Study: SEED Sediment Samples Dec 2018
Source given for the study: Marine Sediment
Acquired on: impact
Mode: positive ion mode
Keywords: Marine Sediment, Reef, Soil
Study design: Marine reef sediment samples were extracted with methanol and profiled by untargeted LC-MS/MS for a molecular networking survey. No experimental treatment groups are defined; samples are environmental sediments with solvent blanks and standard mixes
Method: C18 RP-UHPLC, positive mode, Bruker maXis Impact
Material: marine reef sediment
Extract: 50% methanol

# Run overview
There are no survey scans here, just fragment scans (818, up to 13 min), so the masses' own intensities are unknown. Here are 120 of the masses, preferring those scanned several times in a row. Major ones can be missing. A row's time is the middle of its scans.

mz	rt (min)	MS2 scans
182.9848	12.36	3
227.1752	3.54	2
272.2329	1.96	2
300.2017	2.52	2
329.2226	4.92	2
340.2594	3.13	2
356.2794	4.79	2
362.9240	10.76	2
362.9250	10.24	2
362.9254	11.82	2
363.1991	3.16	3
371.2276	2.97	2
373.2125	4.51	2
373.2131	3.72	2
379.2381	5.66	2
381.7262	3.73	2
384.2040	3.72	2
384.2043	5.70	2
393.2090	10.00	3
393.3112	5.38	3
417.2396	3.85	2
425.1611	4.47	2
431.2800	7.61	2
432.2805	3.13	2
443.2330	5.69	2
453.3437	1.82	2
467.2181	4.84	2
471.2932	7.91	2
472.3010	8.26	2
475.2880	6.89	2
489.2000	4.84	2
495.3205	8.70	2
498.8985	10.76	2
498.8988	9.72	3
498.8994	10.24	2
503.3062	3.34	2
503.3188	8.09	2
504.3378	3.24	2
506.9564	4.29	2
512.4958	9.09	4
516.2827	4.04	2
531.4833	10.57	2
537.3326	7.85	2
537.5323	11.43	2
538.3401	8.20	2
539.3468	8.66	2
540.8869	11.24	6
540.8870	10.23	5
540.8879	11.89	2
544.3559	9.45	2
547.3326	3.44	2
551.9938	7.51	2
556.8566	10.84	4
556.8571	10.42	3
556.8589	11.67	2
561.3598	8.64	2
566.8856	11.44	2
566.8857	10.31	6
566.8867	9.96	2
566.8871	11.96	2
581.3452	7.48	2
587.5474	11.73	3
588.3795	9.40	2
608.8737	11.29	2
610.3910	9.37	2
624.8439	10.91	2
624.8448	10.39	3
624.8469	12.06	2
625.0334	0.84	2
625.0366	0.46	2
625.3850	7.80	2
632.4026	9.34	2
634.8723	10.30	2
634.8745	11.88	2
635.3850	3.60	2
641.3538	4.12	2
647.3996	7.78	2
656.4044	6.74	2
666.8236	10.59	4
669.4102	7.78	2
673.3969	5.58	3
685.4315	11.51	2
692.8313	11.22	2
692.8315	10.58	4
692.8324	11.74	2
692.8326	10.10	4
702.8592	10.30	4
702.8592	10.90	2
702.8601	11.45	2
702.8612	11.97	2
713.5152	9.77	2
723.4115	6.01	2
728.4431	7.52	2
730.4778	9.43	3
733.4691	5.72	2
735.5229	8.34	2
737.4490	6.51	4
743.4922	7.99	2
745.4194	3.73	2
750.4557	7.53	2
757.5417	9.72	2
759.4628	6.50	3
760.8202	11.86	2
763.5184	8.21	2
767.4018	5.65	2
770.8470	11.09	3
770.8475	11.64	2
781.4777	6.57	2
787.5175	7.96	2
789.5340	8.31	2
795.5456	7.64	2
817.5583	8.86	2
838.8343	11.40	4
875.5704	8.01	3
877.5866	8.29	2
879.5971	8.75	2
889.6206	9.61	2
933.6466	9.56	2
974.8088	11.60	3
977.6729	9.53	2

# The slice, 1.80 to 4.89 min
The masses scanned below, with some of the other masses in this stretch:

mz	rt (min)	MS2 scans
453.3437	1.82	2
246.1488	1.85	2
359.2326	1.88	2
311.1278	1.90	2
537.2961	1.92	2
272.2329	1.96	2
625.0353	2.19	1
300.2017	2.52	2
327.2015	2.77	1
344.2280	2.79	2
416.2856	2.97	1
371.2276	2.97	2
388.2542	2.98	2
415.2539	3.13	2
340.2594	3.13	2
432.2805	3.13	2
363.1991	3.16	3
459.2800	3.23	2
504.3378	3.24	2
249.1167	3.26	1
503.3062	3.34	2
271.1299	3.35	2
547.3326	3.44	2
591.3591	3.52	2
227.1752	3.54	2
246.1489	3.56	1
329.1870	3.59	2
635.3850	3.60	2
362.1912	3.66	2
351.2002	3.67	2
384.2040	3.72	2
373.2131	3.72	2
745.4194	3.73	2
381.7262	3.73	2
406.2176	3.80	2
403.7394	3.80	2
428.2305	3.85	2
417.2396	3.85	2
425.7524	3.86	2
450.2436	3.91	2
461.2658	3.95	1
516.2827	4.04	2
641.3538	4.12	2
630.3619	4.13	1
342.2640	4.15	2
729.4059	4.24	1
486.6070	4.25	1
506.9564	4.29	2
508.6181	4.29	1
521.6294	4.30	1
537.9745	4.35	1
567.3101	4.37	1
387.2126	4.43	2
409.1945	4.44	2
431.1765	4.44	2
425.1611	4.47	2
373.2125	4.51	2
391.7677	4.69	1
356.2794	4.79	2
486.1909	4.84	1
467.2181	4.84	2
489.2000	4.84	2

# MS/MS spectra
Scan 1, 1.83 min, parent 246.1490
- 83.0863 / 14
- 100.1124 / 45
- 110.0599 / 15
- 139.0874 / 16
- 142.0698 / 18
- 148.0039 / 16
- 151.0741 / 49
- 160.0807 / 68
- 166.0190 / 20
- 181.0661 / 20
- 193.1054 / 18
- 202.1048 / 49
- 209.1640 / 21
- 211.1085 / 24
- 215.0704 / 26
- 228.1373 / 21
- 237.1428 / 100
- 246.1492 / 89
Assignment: Ion formula probably C15H20NO2+. This scan alone may not settle the call. Some main peaks are unassigned, so the spectrum may be mixed.

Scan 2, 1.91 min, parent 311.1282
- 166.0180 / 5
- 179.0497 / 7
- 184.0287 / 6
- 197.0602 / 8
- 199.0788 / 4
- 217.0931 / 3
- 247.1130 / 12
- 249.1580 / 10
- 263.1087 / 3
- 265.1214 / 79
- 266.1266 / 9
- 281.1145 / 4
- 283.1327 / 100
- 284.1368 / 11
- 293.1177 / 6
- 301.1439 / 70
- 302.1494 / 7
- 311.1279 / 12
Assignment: Ion formula probably C19H19O4+. (p = 0.88).
Peak formulas, by exact mass:
- 179.0497: C13H7O+
- 197.0602: C13H9O2+
- 265.1214: C18H17O2+ (loss of CH2O2)
- 283.1327: C18H19O3+ (loss of CO)
- 293.1177: C19H17O3+ (loss of H2O)
- 311.1279: C19H19O4+ (precursor)

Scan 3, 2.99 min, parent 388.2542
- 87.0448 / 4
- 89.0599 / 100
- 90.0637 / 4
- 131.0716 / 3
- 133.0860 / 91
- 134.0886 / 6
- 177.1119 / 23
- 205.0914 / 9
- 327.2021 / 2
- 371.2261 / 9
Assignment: [M+NH4]+ of C16H34O9, probably Octaethylene glycol, OCCOCCOCCOCCOCCOCCOCCOCCO. (p = 0.87). Likely class: Organooxygen compounds.
Peak formulas, by exact mass:
- 87.0448: C4H7O2+
- 89.0599: C4H9O2+ (piece *CCOCCO)
- 133.0860: C6H13O3+ (piece *CCOCCOCCO)
- 177.1119: C8H17O4+ (piece *CCOCCOCCOCCO)
- 371.2261: C16H35O9+ (loss of NH3)
Possible structures for C16H34O9 [M+NH4]+ (probability):
- Octaethylene glycol, OCCOCCOCCOCCOCCOCCOCCOCCO (87%)
- something else (13%)

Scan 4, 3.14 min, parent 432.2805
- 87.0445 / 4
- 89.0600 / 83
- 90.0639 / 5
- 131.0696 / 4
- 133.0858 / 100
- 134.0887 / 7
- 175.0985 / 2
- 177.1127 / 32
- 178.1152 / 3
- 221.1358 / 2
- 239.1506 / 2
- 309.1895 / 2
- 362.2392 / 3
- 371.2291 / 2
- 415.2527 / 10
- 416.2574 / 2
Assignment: [M+NH4]+ of C18H38O10, probably Nonaethylene glycol, OCCOCCOCCOCCOCCOCCOCCOCCOCCO. (p = 0.87). Likely class: Organooxygen compounds.
Peak formulas, by exact mass:
- 87.0445: C4H7O2+
- 89.0600: C4H9O2+ (piece *CCOCCO)
- 133.0858: C6H13O3+ (piece *CCOCCOCCO)
- 177.1127: C8H17O4+ (piece *CCOCCOCCOCCO)
- 415.2527: C18H39O10+ (loss of NH3)
Possible structures for C18H38O10 [M+NH4]+ (probability):
- Nonaethylene glycol, OCCOCCOCCOCCOCCOCCOCCOCCOCCO (87%)
- something else (13%)

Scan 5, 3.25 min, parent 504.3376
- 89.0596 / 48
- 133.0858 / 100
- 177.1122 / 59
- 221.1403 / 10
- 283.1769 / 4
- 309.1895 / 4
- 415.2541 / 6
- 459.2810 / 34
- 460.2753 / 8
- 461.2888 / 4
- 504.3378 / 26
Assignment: [M+NH4]+ of C22H46O11; best candidate, uncertain: CCOCCOCCOCCOCCOCCOCCOCCOCCOCCOCCO. (p = 0.63). Likely class: Organooxygen compounds.
Peak formulas, by exact mass:
- 89.0596: C4H9O2+
- 133.0858: C6H13O3+
- 177.1122: C8H17O4+
- 415.2541: C18H39O10+ (loss of C4H11NO)
- 459.2810: C20H43O11+ (loss of C2H7N)
- 460.2753: C19H42NO11+ (loss of C3H8)
- 504.3378: C22H50NO11+ (precursor)
Possible structures for C22H46O11 [M+NH4]+ (probability):
- CCOCCOCCOCCOCCOCCOCCOCCOCCOCCOCCO (63%)
- OCCOCCOCCOCCOCCCCOCCOCCOCCOCCOCCO (3%)
- something else (34%)

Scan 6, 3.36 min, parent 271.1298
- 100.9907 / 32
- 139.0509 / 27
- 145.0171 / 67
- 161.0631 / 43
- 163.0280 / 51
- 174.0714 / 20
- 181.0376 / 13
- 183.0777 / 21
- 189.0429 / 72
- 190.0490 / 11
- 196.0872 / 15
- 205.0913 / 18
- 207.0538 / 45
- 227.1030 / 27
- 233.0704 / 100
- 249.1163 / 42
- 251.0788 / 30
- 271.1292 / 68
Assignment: Likely calcium adduct ion: CaC9H24N2O3Na+. (p = 0.55)

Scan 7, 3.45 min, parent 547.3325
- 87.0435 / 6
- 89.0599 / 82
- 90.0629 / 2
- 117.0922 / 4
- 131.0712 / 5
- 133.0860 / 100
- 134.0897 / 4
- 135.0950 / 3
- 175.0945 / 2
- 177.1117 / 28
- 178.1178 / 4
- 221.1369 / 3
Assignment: [M+H]+ of C24H50O13, probably dodecaethylene glycol, OCCOCCOCCOCCOCCOCCOCCOCCOCCOCCOCCOCCO. (p = 0.83). Likely class: Organooxygen compounds.
Peak formulas, by exact mass:
- 87.0435: C4H7O2+
- 89.0599: C4H9O2+ (piece *CCOCCO)
- 133.0860: C6H13O3+ (piece *CCOCCOCCO)
- 177.1117: C8H17O4+ (piece *CCOCCOCCOCCO)
Possible structures for C24H50O13 [M+H]+ (probability):
- dodecaethylene glycol, OCCOCCOCCOCCOCCOCCOCCOCCOCCOCCOCCOCCO (83%)
- something else (17%)

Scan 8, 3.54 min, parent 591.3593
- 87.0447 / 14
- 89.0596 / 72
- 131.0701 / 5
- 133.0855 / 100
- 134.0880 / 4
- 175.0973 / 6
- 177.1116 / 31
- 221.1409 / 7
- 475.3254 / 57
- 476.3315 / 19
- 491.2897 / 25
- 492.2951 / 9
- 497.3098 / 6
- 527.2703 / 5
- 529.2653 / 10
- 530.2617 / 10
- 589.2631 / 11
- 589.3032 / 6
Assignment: [M+H]+ of C26H54O14, probably HO-PEG13-OH, OCCOCCOCCOCCOCCOCCOCCOCCOCCOCCOCCOCCOCCO. (p = 0.79).
Peak formulas, by exact mass:
- 87.0447: C4H7O2+
- 89.0596: C4H9O2+ (piece *CCOCCO)
- 131.0701: C6H11O3+
- 133.0855: C6H13O3+ (piece *CCOCCOCCO)
- 177.1116: C8H17O4+ (piece *CCOCCOCCOCCO)
- 475.3254: C25H47O8+
Possible structures for C26H54O14 [M+H]+ (probability):
- HO-PEG13-OH, OCCOCCOCCOCCOCCOCCOCCOCCOCCOCCOCCOCCOCCO (79%)
- something else (21%)

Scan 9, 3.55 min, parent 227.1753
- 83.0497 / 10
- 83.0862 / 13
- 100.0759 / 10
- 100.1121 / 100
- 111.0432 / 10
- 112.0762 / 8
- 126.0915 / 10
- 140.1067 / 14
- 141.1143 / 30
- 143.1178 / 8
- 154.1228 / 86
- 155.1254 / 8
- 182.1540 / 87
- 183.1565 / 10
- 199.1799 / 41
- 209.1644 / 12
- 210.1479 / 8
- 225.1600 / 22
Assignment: [M+H]+ of C12H22N2O2; best candidate, uncertain: 1,8-diazacyclotetradecane-2,7-dione, O=C1CCCCC(=O)NCCCCCCN1. (p = 0.58).
Peak formulas, by exact mass:
- 83.0497: C5H7O+
- 83.0862: C6H11+
- 100.0759: C5H10NO+
- 100.1121: C6H14N+
- 111.0432: C6H7O2+
- 112.0762: C6H10NO+
- 126.0915: C7H12NO+
- 140.1067: C8H14NO+ (loss of C4H9NO)
- 154.1228: C9H16NO+ (loss of C3H7NO)
- 182.1540: C11H20NO+ (loss of CH3NO)
- 199.1799: C11H23N2O+ (loss of CO)
- 209.1644: C12H21N2O+ (loss of H2O)
- 210.1479: C12H20NO2+ (loss of NH3)
Possible structures for C12H22N2O2 [M+H]+ (probability):
- 1,8-diazacyclotetradecane-2,7-dione, O=C1CCCCC(=O)NCCCCCCN1 (58%)
- something else (42%)

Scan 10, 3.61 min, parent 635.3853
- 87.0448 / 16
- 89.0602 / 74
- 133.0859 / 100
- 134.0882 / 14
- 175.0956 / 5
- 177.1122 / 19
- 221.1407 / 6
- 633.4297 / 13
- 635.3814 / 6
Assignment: [M+H]+ of C28H58O15, probably HO-PEG14-OH, OCCOCCOCCOCCOCCOCCOCCOCCOCCOCCOCCOCCOCCOCCO. (p = 0.81). Likely class: Organooxygen compounds.
Peak formulas, by exact mass:
- 87.0448: C4H7O2+
- 89.0602: C4H9O2+ (piece *CCOCCO)
- 133.0859: C6H13O3+ (piece *CCOCCOCCO)
- 175.0956: C8H15O4+
- 177.1122: C8H17O4+ (piece *CCOCCOCCOCCO)
- 635.3814: C28H59O15+ (precursor)
Possible structures for C28H58O15 [M+H]+ (probability):
- HO-PEG14-OH, OCCOCCOCCOCCOCCOCCOCCOCCOCCOCCOCCOCCOCCOCCO (81%)
- something else (19%)

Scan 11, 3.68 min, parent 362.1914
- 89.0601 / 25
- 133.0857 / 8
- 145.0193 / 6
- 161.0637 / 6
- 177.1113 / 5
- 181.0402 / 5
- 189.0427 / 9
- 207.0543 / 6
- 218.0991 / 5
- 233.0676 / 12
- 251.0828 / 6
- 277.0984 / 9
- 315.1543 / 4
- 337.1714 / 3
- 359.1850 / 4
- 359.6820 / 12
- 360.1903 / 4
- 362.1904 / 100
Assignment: Small ions: 133.0857 C6H13O3+, 89.0601 C4H9O2+. Often a marker: 133.0857 (polyethylene glycol unit), 89.0601 (polyethylene glycol unit); isomers are possible.

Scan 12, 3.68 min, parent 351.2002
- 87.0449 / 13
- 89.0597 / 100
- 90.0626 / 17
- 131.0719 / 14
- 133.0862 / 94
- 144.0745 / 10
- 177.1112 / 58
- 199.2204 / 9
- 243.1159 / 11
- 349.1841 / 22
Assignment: Small ions: 133.0862 C6H13O3+, 89.0597 C4H9O2+. Often a marker: 133.0862 (polyethylene glycol unit), 89.0597 (polyethylene glycol unit); isomers are possible.

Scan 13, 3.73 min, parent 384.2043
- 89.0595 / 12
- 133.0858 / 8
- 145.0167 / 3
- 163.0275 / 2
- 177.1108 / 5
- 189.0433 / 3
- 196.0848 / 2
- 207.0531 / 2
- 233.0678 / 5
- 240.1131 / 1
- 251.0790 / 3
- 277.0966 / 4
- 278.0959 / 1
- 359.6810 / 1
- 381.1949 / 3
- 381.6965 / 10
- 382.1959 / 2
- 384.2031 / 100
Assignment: Small ions: 133.0858 C6H13O3+, 89.0595 C4H9O2+. Often a marker: 133.0858 (polyethylene glycol unit), 89.0595 (polyethylene glycol unit); isomers are possible.

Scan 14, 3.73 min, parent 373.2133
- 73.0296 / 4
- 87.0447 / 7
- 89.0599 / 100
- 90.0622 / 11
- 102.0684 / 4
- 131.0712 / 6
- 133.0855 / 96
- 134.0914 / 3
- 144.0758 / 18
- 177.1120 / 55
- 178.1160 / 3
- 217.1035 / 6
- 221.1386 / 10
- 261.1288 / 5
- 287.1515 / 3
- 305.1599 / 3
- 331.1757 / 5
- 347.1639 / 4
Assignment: Likely magnesium adduct ion: MgC17H35NO4S+. (p = 0.54)

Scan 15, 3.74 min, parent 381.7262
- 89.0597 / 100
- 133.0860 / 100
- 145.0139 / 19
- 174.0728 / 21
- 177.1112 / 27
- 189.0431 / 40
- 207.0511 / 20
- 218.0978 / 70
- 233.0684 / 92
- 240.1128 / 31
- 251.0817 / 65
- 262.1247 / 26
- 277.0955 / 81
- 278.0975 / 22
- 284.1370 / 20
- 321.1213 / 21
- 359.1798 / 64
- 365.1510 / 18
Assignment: Small ions: 133.0860 C6H13O3+, 89.0597 C4H9O2+. Often a marker: 133.0860 (polyethylene glycol unit), 89.0597 (polyethylene glycol unit); isomers are possible.

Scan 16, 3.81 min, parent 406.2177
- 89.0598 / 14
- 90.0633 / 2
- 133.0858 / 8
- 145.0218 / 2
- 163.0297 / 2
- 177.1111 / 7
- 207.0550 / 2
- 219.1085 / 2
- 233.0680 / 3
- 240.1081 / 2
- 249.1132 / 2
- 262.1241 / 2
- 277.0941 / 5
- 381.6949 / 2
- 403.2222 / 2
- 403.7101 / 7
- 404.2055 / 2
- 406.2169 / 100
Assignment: Small ions: 133.0858 C6H13O3+, 89.0598 C4H9O2+. Often a marker: 133.0858 (polyethylene glycol unit), 89.0598 (polyethylene glycol unit); isomers are possible.

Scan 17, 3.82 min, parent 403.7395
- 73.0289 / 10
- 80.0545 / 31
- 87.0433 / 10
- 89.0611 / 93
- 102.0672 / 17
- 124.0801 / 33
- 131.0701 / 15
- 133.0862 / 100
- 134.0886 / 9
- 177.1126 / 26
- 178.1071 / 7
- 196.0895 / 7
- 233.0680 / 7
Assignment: Small ions: 133.0862 C6H13O3+, 131.0701 C6H11O3+, 73.0289 C3H5O2+. Often a marker: 133.0862 (polyethylene glycol unit); isomers are possible.

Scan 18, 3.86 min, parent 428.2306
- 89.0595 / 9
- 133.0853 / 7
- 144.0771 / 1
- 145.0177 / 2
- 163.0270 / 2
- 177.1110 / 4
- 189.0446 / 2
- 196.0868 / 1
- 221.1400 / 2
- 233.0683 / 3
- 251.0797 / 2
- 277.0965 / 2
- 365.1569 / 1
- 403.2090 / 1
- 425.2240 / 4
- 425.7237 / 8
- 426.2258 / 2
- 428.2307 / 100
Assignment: Small ions: 133.0853 C6H13O3+, 89.0595 C4H9O2+. Often a marker: 133.0853 (polyethylene glycol unit), 89.0595 (polyethylene glycol unit); isomers are possible.

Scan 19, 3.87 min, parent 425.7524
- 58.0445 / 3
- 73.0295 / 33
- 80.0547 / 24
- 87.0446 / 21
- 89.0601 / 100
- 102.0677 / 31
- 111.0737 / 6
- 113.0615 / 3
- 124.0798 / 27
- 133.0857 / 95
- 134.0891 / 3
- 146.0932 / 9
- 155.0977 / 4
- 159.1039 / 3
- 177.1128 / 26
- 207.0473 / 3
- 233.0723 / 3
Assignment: Small ions: 133.0857 C6H13O3+, 89.0601 C4H9O2+, 87.0446 C4H7O2+. Often a marker: 133.0857 (polyethylene glycol unit), 89.0601 (polyethylene glycol unit); isomers are possible.

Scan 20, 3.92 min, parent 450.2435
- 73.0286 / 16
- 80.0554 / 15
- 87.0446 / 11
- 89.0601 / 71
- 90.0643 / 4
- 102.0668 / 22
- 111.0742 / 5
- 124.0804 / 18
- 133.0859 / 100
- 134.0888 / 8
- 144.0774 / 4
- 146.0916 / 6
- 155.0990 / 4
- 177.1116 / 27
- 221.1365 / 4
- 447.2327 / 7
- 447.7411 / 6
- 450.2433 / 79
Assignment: Small ions: 146.0916 C5H12N3O2+, 133.0859 C6H13O3+, 89.0601 C4H9O2+, 73.0286 C3H5O2+. Often a marker: 133.0859 (polyethylene glycol unit), 89.0601 (polyethylene glycol unit); isomers are possible.

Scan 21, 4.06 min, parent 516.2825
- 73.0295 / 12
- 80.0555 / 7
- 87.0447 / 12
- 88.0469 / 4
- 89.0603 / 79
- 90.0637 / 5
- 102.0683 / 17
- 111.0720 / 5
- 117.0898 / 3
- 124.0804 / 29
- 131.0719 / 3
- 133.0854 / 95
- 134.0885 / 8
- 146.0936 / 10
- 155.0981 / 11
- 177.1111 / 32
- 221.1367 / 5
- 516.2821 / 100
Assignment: [M+NH4]+ of C22H42O10S; a weak lead is CCCCCCCCCCCCOCCOCCOCCOC(=O)CC(C(=O)O)S(=O)(=O)O or something close to it. This scan alone may not settle the call. (p = 0.62).
Peak formulas, by exact mass:
- 87.0447: C4H7O2+
- 89.0603: C4H9O2+
- 133.0854: C6H13O3+
- 177.1111: C8H17O4+
- 516.2821: C22H46NO10S+ (precursor)

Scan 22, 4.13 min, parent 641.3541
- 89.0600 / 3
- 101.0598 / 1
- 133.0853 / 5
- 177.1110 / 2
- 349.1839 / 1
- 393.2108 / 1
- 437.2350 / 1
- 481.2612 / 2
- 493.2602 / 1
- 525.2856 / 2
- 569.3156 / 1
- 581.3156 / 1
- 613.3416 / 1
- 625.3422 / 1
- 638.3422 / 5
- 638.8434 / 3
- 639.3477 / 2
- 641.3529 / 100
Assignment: Small ions: 101.0598 C5H9O2+, 89.0600 C4H9O2+. Often a marker: 89.0600 (polyethylene glycol unit); isomers are possible.

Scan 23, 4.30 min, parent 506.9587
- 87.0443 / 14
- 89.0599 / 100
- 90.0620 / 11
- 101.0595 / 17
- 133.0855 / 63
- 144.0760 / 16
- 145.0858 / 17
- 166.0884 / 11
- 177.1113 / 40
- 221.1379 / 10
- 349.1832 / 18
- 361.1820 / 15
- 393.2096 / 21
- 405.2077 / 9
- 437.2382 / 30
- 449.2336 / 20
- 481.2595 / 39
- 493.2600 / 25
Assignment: Small ions: 145.0858 C7H13O3+, 144.0760 C5H10N3O2+, 133.0855 C6H13O3+, 101.0595 C5H9O2+, 89.0599 C4H9O2+, 87.0443 C4H7O2+. Often a marker: 133.0855 (polyethylene glycol unit), 89.0599 (polyethylene glycol unit); isomers are possible.

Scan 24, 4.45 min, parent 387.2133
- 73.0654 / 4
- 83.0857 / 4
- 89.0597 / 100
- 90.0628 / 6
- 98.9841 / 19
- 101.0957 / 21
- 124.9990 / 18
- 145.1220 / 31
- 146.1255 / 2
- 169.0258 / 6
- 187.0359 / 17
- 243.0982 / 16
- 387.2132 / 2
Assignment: [M+H]+ of C16H35O8P, probably bis[2-(2-butoxyethoxy)ethyl] hydrogen phosphate, CCCCOCCOCCOP(=O)(O)OCCOCCOCCCC. (p = 0.70).
Peak formulas, by exact mass:
- 89.0597: C4H9O2+
- 98.9841: H4O4P+
- 101.0957: C6H13O+ (piece *CCOCCCC)
- 124.9990: C2H6O4P+
- 145.1220: C8H17O2+ (piece *CCOCCOCCCC)
- 169.0258: C4H10O5P+
- 187.0359: C4H12O6P+
- 243.0982: C8H20O6P+ (piece *OP(=O)(O)OCCOCCOCCCC)
- 387.2132: C16H36O8P+ (precursor)
Possible structures for C16H35O8P [M+H]+ (probability):
- bis[2-(2-butoxyethoxy)ethyl] hydrogen phosphate, CCCCOCCOCCOP(=O)(O)OCCOCCOCCCC (70%)
- something else (30%)

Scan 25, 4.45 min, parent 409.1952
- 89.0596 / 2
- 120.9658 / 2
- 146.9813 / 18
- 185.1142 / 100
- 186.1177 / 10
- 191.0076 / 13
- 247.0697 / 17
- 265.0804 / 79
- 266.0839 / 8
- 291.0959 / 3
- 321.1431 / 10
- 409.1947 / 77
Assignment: Comes out with scan 24, and together they fit one molecule, C16H35O8P, as [M+H]+ there and [M+Na]+ here. [M+Na]+ of C16H35O8P; best candidate, uncertain: bis[2-(2-butoxyethoxy)ethyl] hydrogen phosphate, CCCCOCCOCCOP(=O)(O)OCCOCCOCCCC. (p = 0.69). Likely class: Organic phosphoric acids and derivatives.
Peak formulas, by exact mass:
- 146.9813: C2H5NaO4P+
- 185.1142: C8H18NaO3+
- 191.0076: C4H9NaO5P+
- 247.0697: C8H17NaO5P+
- 265.0804: C8H19NaO6P+
- 321.1431: C12H27NaO6P+ (loss of C4H8O2)
- 409.1947: C16H35NaO8P+ (precursor)
Possible structures for C16H35O8P [M+Na]+ (probability):
- bis[2-(2-butoxyethoxy)ethyl] hydrogen phosphate, CCCCOCCOCCOP(=O)(O)OCCOCCOCCCC (69%)
- something else (31%)

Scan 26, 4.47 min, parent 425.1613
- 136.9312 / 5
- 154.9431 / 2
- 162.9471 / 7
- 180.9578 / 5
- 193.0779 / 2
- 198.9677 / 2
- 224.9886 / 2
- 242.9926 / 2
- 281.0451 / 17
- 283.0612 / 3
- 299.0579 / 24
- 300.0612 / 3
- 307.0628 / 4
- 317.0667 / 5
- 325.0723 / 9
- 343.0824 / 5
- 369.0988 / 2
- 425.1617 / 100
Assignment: Reads as metal adduct ion. (p = 0.51)

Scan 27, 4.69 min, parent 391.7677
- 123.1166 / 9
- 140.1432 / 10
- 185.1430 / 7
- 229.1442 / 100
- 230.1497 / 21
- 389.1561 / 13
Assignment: Small ions: 140.1432 C9H18N+, 123.1166 C9H15+.

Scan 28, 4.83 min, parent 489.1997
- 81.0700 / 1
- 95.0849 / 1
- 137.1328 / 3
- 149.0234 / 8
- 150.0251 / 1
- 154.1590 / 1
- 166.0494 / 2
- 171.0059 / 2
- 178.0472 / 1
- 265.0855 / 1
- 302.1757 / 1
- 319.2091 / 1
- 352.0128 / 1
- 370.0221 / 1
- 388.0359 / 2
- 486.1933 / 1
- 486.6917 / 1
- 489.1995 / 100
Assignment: C26H30N2NaO6+; most likely C26H30N2O6 as [M+Na]+. No structure assigned. This ion alone may not settle the call. (p = 0.87).
Peak formulas, by exact mass:
- 81.0700: C6H9+
- 95.0849: C7H11+
- 137.1328: C10H17+
- 149.0234: C8H5O3+
- 154.1590: C10H20N+
- 166.0494: C8H8NO3+
- 178.0472: C7H9NNaO3+
- 265.0855: C17H13O3+
- 302.1757: C18H24NO3+
- 489.1995: C26H30N2NaO6+ (precursor)

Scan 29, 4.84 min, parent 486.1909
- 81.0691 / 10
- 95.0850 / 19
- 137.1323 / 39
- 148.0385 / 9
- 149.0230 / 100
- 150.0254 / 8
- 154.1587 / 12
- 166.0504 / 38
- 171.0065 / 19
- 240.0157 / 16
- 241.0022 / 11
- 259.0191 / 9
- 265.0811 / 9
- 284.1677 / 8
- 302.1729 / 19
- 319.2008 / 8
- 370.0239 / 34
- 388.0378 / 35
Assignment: Small ions: 154.1587 C10H20N+, 137.1323 C10H17+, 95.0850 C7H11+.

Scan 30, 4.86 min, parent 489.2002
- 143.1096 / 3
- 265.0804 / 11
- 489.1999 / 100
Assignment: Ion formula probably C26H30N2NaO6+. This scan alone may not settle the call.

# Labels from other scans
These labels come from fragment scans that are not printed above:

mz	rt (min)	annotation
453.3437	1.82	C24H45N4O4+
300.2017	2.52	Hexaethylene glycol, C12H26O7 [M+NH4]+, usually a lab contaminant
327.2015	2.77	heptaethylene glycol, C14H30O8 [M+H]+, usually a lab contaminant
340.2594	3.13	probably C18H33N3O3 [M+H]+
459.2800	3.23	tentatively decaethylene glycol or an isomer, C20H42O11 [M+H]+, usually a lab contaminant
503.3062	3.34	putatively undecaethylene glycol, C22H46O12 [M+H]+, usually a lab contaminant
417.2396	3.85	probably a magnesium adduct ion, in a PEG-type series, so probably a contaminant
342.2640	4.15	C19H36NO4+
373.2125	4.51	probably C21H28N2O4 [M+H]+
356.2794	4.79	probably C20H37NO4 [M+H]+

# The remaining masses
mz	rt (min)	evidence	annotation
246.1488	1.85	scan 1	tentatively C15H20NO2+ (the spectrum may be mixed)
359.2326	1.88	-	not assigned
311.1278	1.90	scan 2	tentatively C19H19O4+
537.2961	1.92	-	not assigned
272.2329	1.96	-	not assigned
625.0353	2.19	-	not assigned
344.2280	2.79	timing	probably [M+NH4]+ of the molecule that gives 327.2015 (heptaethylene glycol), usually a lab contaminant
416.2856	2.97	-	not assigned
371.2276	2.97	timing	probably [M+H]+ of the molecule that gives 388.2542 (likely Octaethylene glycol), usually a lab contaminant
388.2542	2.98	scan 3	likely Octaethylene glycol, C16H34O9 [M+NH4]+, usually a lab contaminant
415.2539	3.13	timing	probably [M+H]+ of the molecule that gives 432.2805 (likely Nonaethylene glycol), usually a lab contaminant
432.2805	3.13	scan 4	likely Nonaethylene glycol, C18H38O10 [M+NH4]+, usually a lab contaminant
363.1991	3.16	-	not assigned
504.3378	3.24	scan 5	tentatively CCOCCOCCOCCOCCOCCOCCOCCOCCOCCOCCO, C22H46O11 [M+NH4]+, usually a lab contaminant
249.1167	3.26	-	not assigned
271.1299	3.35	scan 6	probably a calcium adduct ion
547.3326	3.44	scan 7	likely dodecaethylene glycol, C24H50O13 [M+H]+, usually a lab contaminant
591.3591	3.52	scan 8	likely HO-PEG13-OH, C26H54O14 [M+H]+, usually a lab contaminant
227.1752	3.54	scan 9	tentatively 1,8-diazacyclotetradecane-2,7-dione, C12H22N2O2 [M+H]+, usually a lab contaminant
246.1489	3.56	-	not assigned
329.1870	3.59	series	probably a PEG-type polymer or detergent, in a series with steps of C2H4O
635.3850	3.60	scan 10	likely HO-PEG14-OH, C28H58O15 [M+H]+, usually a lab contaminant
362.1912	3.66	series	probably a PEG-type polymer or detergent, in a series with steps of C2H4O
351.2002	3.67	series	probably a PEG-type polymer or detergent, in a series with steps of C2H4O
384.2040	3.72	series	probably a PEG-type polymer or detergent, in a series with steps of C2H4O
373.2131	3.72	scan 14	probably a magnesium adduct ion, in a PEG-type series, so probably a contaminant
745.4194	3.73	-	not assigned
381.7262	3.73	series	probably a PEG-type polymer or detergent, in a series with steps of C2H4O
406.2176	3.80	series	probably a PEG-type polymer or detergent, in a series with steps of C2H4O
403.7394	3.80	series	probably a PEG-type polymer or detergent, in a series with steps of C2H4O
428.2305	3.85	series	probably a PEG-type polymer or detergent, in a series with steps of C2H4O
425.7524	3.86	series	probably a PEG-type polymer or detergent, in a series with steps of C2H4O
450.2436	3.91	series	probably a PEG-type polymer or detergent, in a series with steps of C2H4O
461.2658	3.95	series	probably a PEG-type polymer or detergent, in a series with steps of C2H4O
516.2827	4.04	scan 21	tentatively CCCCCCCCCCCCOCCOCCOCCOC(=O)CC(C(=O)O)S(=O)(=O)O or an isomer, C22H42O10S [M+NH4]+, usually a lab contaminant
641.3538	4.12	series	probably a PEG-type polymer or detergent, in a series with steps of C2H4O
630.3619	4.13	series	probably a PEG-type polymer or detergent, in a series with steps of C2H4O
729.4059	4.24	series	probably a PEG-type polymer or detergent, in a series with steps of C2H4O
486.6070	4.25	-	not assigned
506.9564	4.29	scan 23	not assigned
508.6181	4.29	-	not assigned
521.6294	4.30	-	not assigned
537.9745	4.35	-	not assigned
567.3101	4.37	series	probably a PEG-type polymer or detergent, in a series with steps of C2H4O
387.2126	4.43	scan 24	likely bis[2-(2-butoxyethoxy)ethyl] hydrogen phosphate, C16H35O8P [M+H]+, usually a lab contaminant
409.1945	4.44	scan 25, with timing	probably [M+Na]+ of the molecule that gives 387.2126 (C16H35O8P), usually a lab contaminant
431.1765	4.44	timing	probably [M+2Na-H]+ of the molecule that gives 387.2126 (C16H35O8P), usually a lab contaminant
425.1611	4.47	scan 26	probably a metal adduct ion
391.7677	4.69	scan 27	not assigned
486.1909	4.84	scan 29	not assigned
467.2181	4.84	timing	probably [M+H]+ of the molecule that gives 489.2000 (C26H30N2O6)
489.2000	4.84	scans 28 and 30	probably C26H30N2O6 [M+Na]+

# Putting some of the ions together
- At 2.77 min, 2 masses probably come from one molecule, heptaethylene glycol (C14H30O8), usually a lab contaminant: 327.2015 [M+H]+ and 344.2280 [M+NH4]+.
- At 2.98 min, 2 masses probably come from one molecule, likely Octaethylene glycol (C16H34O9), usually a lab contaminant: 388.2542 [M+NH4]+ and 371.2276 [M+H]+.
- At 3.13 min, 2 masses probably come from one molecule, likely Nonaethylene glycol (C18H38O10), usually a lab contaminant: 432.2805 [M+NH4]+ and 415.2539 [M+H]+.
- At 4.43 min, 3 masses probably come from one molecule, likely bis[2-(2-butoxyethoxy)ethyl] hydrogen phosphate (C16H35O8P), usually a lab contaminant: 387.2126 [M+H]+, 409.1945 [M+Na]+ and 431.1765 [M+2Na-H]+.
- At 4.84 min, 2 masses probably come from one molecule, C26H30N2O6: 489.2000 [M+Na]+ and 467.2181 [M+H]+.